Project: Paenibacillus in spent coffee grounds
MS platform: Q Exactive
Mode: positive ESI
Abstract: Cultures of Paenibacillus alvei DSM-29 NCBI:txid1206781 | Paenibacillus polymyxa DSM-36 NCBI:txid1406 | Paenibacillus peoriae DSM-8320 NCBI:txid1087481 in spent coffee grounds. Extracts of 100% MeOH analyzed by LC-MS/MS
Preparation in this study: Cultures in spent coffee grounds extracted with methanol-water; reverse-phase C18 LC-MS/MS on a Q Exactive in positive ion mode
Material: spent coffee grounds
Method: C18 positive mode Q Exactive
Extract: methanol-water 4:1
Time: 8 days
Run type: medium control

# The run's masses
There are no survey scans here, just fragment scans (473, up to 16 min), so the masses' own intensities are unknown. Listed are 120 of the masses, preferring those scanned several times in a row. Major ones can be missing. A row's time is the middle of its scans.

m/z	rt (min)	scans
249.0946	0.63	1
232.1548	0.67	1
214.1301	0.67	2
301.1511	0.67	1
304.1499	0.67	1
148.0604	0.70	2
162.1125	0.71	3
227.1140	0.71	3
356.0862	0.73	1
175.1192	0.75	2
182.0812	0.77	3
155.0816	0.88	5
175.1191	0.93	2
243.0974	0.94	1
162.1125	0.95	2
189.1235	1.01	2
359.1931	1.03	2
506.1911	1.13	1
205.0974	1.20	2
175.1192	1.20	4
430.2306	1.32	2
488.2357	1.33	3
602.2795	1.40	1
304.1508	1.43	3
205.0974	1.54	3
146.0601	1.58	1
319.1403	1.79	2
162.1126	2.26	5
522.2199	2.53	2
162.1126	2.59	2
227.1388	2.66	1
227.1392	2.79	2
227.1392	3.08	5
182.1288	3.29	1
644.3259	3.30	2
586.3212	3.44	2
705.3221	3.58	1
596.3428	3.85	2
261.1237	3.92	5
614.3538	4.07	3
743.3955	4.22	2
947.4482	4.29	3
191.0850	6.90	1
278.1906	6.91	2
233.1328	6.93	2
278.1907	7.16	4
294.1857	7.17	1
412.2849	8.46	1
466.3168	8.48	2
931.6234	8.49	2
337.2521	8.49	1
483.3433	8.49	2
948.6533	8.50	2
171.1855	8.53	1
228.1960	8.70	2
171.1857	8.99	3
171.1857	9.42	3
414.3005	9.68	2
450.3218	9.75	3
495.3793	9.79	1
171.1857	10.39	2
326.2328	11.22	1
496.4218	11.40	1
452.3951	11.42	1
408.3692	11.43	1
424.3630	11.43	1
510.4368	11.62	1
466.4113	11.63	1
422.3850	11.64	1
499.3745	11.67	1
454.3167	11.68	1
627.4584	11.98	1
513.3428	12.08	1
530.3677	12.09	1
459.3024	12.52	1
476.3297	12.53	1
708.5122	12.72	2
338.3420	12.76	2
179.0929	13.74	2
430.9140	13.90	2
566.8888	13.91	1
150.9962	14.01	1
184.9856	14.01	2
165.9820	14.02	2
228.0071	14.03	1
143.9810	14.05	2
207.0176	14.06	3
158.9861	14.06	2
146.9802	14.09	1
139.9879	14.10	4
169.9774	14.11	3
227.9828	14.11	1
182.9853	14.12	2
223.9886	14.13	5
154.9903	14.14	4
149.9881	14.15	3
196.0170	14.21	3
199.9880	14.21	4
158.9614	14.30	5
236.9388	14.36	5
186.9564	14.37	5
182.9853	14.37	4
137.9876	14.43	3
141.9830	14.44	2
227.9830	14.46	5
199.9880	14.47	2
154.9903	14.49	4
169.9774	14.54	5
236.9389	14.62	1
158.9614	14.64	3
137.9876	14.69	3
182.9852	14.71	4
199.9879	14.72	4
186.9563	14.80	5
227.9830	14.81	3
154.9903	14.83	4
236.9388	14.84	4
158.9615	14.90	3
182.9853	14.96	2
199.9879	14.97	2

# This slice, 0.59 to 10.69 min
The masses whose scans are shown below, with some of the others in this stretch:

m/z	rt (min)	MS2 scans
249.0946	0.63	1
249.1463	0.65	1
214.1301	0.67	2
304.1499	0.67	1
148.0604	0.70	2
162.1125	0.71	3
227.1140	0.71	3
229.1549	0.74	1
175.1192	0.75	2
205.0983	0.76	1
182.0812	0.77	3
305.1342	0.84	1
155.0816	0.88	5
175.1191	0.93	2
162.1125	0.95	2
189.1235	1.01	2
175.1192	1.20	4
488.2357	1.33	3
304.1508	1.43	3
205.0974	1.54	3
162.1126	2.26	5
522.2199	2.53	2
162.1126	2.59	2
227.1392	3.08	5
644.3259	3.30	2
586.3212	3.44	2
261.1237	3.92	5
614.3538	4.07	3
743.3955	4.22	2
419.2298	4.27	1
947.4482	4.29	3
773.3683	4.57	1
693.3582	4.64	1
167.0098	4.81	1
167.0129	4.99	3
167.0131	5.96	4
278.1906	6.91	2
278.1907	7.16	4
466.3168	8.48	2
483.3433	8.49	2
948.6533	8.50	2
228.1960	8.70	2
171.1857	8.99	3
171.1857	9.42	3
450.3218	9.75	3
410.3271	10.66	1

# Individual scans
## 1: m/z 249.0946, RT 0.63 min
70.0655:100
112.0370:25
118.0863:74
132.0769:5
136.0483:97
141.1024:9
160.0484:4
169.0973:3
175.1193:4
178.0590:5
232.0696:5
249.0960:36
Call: By mass alone: 141.1024 C7H13N2O+, 118.0863 C5H12NO2+, 70.0655 C4H8N+. Possible markers: 70.0655 (proline immonium).

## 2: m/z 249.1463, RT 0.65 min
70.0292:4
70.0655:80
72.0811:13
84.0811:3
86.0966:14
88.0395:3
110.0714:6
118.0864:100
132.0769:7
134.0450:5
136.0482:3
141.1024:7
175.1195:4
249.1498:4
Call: By mass alone: 141.1024 C7H13N2O+, 118.0864 C5H12NO2+, 110.0714 C5H8N3+, 86.0966 C5H12N+, 72.0811 C4H10N+, 70.0655 C4H8N+. Possible markers: 70.0655 (proline immonium).

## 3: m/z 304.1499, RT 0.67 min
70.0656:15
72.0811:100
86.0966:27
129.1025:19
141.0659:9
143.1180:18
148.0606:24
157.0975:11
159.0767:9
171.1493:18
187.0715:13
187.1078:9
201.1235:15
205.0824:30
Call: [M+H]+ of C12H21N3O6; a weak lead is Val-Gly-Glu, CC(C)C(N)C(=O)NCC(=O)NC(CCC(=O)O)C(=O)O or something close to it. Confidence 0.62.
Fragment ions: 70.0656 C4H8N+ | 72.0811 C4H10N+ | 86.0966 C5H12N+ | 129.1025 C6H13N2O+ | 141.0659 C6H9N2O2+ | 143.1180 C7H15N2O+ | 148.0606 C5H10NO4+ | 157.0975 C7H13N2O2+ | 159.0767 C6H11N2O3+ | 171.1493 C9H19N2O+ | 187.0715 C7H11N2O4+ | 187.1078 C8H15N2O3+ | 201.1235 C9H17N2O3+ | 205.0824 C7H13N2O5+

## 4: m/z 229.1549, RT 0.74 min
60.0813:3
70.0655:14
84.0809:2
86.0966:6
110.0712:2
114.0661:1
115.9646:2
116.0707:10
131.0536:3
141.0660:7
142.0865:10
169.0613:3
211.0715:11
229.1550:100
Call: Ion C11H21N2O3+, likely [M+H]+ of C11H20N2O3; structure open. Confidence 0.82.
Fragment ions: 60.0813 C3H10N+ | 70.0655 C4H8N+ | 84.0809 C5H10N+ | 86.0966 C5H12N+ | 116.0707 C5H10NO2+ | 141.0660 C6H9N2O2+ | 142.0865 C7H12NO2+ | 229.1550 C11H21N2O3+ precursor

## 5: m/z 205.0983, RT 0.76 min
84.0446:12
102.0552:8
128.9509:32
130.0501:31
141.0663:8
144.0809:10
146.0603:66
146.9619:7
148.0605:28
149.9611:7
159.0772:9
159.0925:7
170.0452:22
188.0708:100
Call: [M+H]+ of C11H12N2O2, probably Tryptophan, NC(Cc1c[nH]c2ccccc12)C(=O)O. Confidence 0.79.
Fragment ions: 84.0446 C4H6NO+ | 102.0552 C4H8NO2+ | 141.0663 C6H9N2O2+ | 144.0809 C10H10N+ | 146.0603 C9H8NO+ | 159.0925 C10H11N2+ tryptophan immonium | 188.0708 C11H10NO2+
Chance of each structure for C11H12N2O2 [M+H]+: Tryptophan, NC(Cc1c[nH]c2ccccc12)C(=O)O (0.79) | none of these (0.21)

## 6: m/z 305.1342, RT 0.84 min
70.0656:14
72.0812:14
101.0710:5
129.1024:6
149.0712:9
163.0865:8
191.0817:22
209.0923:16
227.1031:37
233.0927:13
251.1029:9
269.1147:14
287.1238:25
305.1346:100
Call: [M+H]+ of C12H20N2O7; a weak lead is Deoxyfructosazine, OCC(O)C(O)Cc1cnc(C(O)C(O)C(O)CO)cn1 or something close to it. Confidence 0.69. Class: Diazines.
Fragment ions: 70.0656 C4H8N+ | 72.0812 C4H10N+ | 101.0710 C4H9N2O+ | 129.1024 C6H13N2O+ | 149.0712 C8H9N2O+ | 163.0865 C9H11N2O+ | 191.0817 C10H11N2O2+ | 209.0923 C10H13N2O3+ | 227.1031 C10H15N2O4+ | 233.0927 C12H13N2O3+ | 251.1029 C12H15N2O4+ | 287.1238 C12H19N2O6+ | 305.1346 C12H21N2O7+ precursor
Chance of each structure for C12H20N2O7 [M+H]+: Deoxyfructosazine, OCC(O)C(O)Cc1cnc(C(O)C(O)C(O)CO)cn1 (0.11) | OCC(O)C(O)Cc1cncc(C(O)C(O)C(O)CO)n1 (0.10) | none of these (0.79)

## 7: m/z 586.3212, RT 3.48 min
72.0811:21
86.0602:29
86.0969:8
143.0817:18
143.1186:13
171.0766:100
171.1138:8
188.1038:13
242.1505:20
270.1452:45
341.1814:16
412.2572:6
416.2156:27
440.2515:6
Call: Ion C25H44N7O9+, likely [M+H]+ of C25H43N7O9; structure open. This scan alone may not settle the call. Confidence 0.87.
Fragment ions: 72.0811 C4H10N+ | 86.0602 C4H8NO+ | 86.0969 C5H12N+ | 143.0817 C6H11N2O2+ | 143.1186 C7H15N2O+ | 171.0766 C7H11N2O3+ | 171.1138 C8H15N2O2+ | 188.1038 C7H14N3O3+ | 242.1505 C11H20N3O3+ | 270.1452 C12H20N3O4+ | 440.2515 C20H34N5O6+

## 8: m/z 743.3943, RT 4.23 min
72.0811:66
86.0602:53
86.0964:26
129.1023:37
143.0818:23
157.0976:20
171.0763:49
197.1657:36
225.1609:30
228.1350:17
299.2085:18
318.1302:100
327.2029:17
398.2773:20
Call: Best ion formula, uncertain: C32H55N8O12+. The call may need more than this one scan. Confidence 0.55.
Fragment ions: 72.0811 C4H10N+ | 86.0602 C4H8NO+ | 86.0964 C5H12N+ | 129.1023 C6H13N2O+ | 143.0818 C6H11N2O2+ | 157.0976 C7H13N2O2+ | 171.0763 C7H11N2O3+ | 197.1657 C11H21N2O+ | 225.1609 C12H21N2O2+ | 228.1350 C10H18N3O3+ | 299.2085 C14H27N4O3+ | 318.1302 C12H20N3O7+ | 327.2029 C15H27N4O4+ | 398.2773 C19H36N5O4+

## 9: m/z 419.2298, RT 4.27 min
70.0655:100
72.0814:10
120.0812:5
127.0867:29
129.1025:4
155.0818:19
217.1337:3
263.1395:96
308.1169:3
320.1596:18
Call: By mass alone: 155.0818 C7H11N2O2+, 127.0867 C6H11N2O+, 120.0812 C8H10N+, 70.0655 C4H8N+. Possible markers: 70.0655 (proline immonium).

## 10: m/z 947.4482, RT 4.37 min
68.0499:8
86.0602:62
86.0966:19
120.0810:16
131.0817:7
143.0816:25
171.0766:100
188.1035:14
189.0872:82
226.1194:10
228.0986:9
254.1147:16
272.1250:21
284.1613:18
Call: [M+H]+ of C42H62N10O15; a weak lead is CC(C)CC(NC(=O)CNC(=O)C1CC(O)CN1C(=O)C(NC(=O)CNC(=O)C1CC(O)CN1C(=O)C(Cc1ccccc1)NC(=O)CN)C(C)O)C(=O)N1CC(O)CC1C(=O)NCC(=O)O or something close to it. Confidence 0.54.
Fragment ions: 68.0499 C4H6N+ | 86.0602 C4H8NO+ | 86.0966 C5H12N+ | 120.0810 C8H10N+ | 131.0817 C5H11N2O2+ | 143.0816 C6H11N2O2+ | 171.0766 C7H11N2O3+ | 188.1035 C7H14N3O3+ | 189.0872 C7H13N2O4+ | 226.1194 C10H16N3O3+

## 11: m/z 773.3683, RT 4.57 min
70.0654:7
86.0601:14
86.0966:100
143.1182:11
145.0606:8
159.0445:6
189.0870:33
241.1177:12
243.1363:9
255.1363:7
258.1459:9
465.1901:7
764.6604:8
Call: Best ion formula, uncertain: C32H53N8O14+. Confidence 0.52.
Fragment ions: 70.0654 C4H8N+ | 86.0601 C4H8NO+ | 86.0966 C5H12N+ | 143.1182 C7H15N2O+ | 145.0606 C5H9N2O3+ | 159.0445 C10H7O2+ | 189.0870 C7H13N2O4+ | 241.1177 C11H17N2O4+ | 243.1363 C12H15N6+ | 255.1363 C13H15N6+ | 465.1901 C11H29N8O12+

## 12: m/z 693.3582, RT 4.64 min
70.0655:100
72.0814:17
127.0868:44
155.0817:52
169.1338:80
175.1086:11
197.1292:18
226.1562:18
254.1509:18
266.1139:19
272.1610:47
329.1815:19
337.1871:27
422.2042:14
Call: Ion C31H49N8O10+, likely [M+H]+ of C31H48N8O10; structure open. Confidence 0.82.
Fragment ions: 70.0655 C4H8N+ | 72.0814 C4H10N+ | 127.0868 C6H11N2O+ | 155.0817 C7H11N2O2+ | 169.1338 C9H17N2O+ | 175.1086 C7H15N2O3+ | 197.1292 C10H17N2O2+ | 254.1509 C12H20N3O3+ | 266.1139 C12H16N3O4+ | 272.1610 C12H22N3O4+ | 337.1871 C16H25N4O4+ | 422.2042 C19H28N5O6+
Chance of each structure for C31H48N8O10 [M+H]+: CC(C)C(NC(=O)C1CCCN1C(=O)CNC(=O)C1CCC(=O)N1)C(=O)NCC(=O)N1CCCC1C(=O)NC(C(=O)NCC(=O)O)C(C)C (in silico) (0.14) | none of these (0.86)

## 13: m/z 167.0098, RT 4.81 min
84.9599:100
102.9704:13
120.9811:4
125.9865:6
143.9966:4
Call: Reads as calcium adduct ion (CaC3H8N2O2Na+). Confidence 0.86.

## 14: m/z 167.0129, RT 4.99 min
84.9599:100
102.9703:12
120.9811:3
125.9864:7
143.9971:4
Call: Likely inorganic or metal-containing ion. Confidence 0.80.

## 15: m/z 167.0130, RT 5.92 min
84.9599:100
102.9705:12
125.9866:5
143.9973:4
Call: Likely inorganic or metal-containing ion. Confidence 0.80.

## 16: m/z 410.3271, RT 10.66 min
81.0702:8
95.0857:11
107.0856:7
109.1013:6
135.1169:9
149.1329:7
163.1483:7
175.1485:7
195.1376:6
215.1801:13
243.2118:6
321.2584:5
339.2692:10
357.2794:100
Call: Likely Deoxycholic acid, CC(CCC(=O)O)C1CCC2C3CCC4CC(O)CCC4(C)C3CC(O)C12C or a close isomer (C24H40O4, [M+NH4]+). Confidence 0.82.
Fragment ions: 81.0702 C6H9+ | 95.0857 C7H11+ | 107.0856 C8H11+ | 109.1013 C8H13+ | 135.1169 C10H15+ | 149.1329 C11H17+ | 163.1483 C12H19+ | 175.1485 C13H19+ | 195.1376 C12H19O2+ | 215.1801 C16H23+ | 321.2584 C24H33+ | 339.2692 C24H35O+ | 357.2794 C24H37O2+
Chance of each structure for C24H40O4 [M+NH4]+: Deoxycholic acid, CC(CCC(=O)O)C1CCC2C3CCC4CC(O)CCC4(C)C3CC(O)C12C (0.40) | Hyodeoxycholic acid, CC(CCC(=O)O)C1CCC2C3CC(O)C4CC(O)CCC4(C)C3CCC12C (0.08) | ChenoDeoxyCholic acid, CC(CCC(=O)O)C1CCC2C3C(O)CC4CC(O)CCC4(C)C3CCC12C (0.08) | CC(CCC(=O)O)C1CCC2C3CCC4CC(O)CCC4(C)C3C(O)CC12C (0.04) | 11beta,12beta-Dihydroxy-5beta-cholan-24-oic Acid, CC(CCC(=O)O)C1CCC2C3CCC4CCCCC4(C)C3C(O)C(O)C12C (0.04) | none of these (0.36)

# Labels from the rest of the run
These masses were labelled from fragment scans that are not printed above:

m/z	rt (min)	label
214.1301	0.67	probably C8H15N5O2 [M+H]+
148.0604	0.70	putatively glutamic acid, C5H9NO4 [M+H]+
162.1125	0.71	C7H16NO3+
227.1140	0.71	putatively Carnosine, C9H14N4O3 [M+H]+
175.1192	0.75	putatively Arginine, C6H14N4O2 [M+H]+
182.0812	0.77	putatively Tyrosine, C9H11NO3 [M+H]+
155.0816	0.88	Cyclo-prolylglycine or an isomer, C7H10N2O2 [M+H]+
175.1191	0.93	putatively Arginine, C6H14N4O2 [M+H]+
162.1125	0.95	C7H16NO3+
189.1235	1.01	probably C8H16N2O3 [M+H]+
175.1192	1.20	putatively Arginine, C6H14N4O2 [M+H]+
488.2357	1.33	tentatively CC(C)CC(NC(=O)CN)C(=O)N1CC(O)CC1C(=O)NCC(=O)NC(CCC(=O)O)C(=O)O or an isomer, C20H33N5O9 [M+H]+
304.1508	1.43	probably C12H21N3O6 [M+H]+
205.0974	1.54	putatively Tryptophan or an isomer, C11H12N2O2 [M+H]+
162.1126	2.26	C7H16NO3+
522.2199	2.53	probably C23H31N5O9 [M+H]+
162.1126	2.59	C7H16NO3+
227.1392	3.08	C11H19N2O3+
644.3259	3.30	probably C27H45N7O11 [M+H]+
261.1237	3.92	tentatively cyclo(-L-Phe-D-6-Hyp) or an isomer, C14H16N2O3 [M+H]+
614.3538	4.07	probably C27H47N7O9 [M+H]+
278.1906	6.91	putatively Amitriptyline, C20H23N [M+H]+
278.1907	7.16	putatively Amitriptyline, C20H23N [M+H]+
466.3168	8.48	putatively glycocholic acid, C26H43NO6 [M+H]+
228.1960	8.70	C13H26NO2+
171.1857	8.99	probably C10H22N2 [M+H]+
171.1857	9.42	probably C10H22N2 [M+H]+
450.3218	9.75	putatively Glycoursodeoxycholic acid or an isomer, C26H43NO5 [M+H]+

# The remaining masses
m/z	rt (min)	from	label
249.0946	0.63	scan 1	unlabelled
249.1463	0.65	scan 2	unlabelled
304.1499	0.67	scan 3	tentatively Val-Gly-Glu or an isomer, C12H21N3O6 [M+H]+
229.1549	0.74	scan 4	probably C11H20N2O3 [M+H]+
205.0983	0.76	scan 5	likely Tryptophan, C11H12N2O2 [M+H]+
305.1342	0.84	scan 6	tentatively Deoxyfructosazine or an isomer, C12H20N2O7 [M+H]+
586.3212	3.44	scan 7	probably C25H43N7O9 [M+H]+
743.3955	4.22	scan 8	tentatively C32H55N8O12+
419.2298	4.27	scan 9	unlabelled
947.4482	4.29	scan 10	tentatively CC(C)CC(NC(=O)CNC(=O)C1CC(O)CN1C(=O)C(NC(=O)CNC(=O)C1CC(O)CN1C(=O)C(Cc1ccccc1)NC(=O)CN)C(C)O)C(=O)N1CC(O)CC1C(=O)NCC(=O)O or an isomer, C42H62N10O15 [M+H]+
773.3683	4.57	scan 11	tentatively C32H53N8O14+
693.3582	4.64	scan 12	probably C31H48N8O10 [M+H]+
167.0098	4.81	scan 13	probably a calcium adduct ion
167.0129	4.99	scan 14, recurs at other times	probably an inorganic or metal-containing ion (perhaps background, or a peak's tail)
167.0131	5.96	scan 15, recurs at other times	probably an inorganic or metal-containing ion (perhaps background, or a peak's tail)
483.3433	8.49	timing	probably [M+NH4]+ of the molecule that gives 466.3168 (putatively glycocholic acid)
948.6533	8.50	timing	probably [2M+NH4]+ of the molecule that gives 466.3168 (putatively glycocholic acid)
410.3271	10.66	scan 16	likely Deoxycholic acid or an isomer, C24H40O4 [M+NH4]+

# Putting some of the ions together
- At 8.48 min, 3 masses probably come from one molecule, putatively glycocholic acid (C26H43NO6): 466.3168 [M+H]+, 483.3433 [M+NH4]+ and 948.6533 [2M+NH4]+.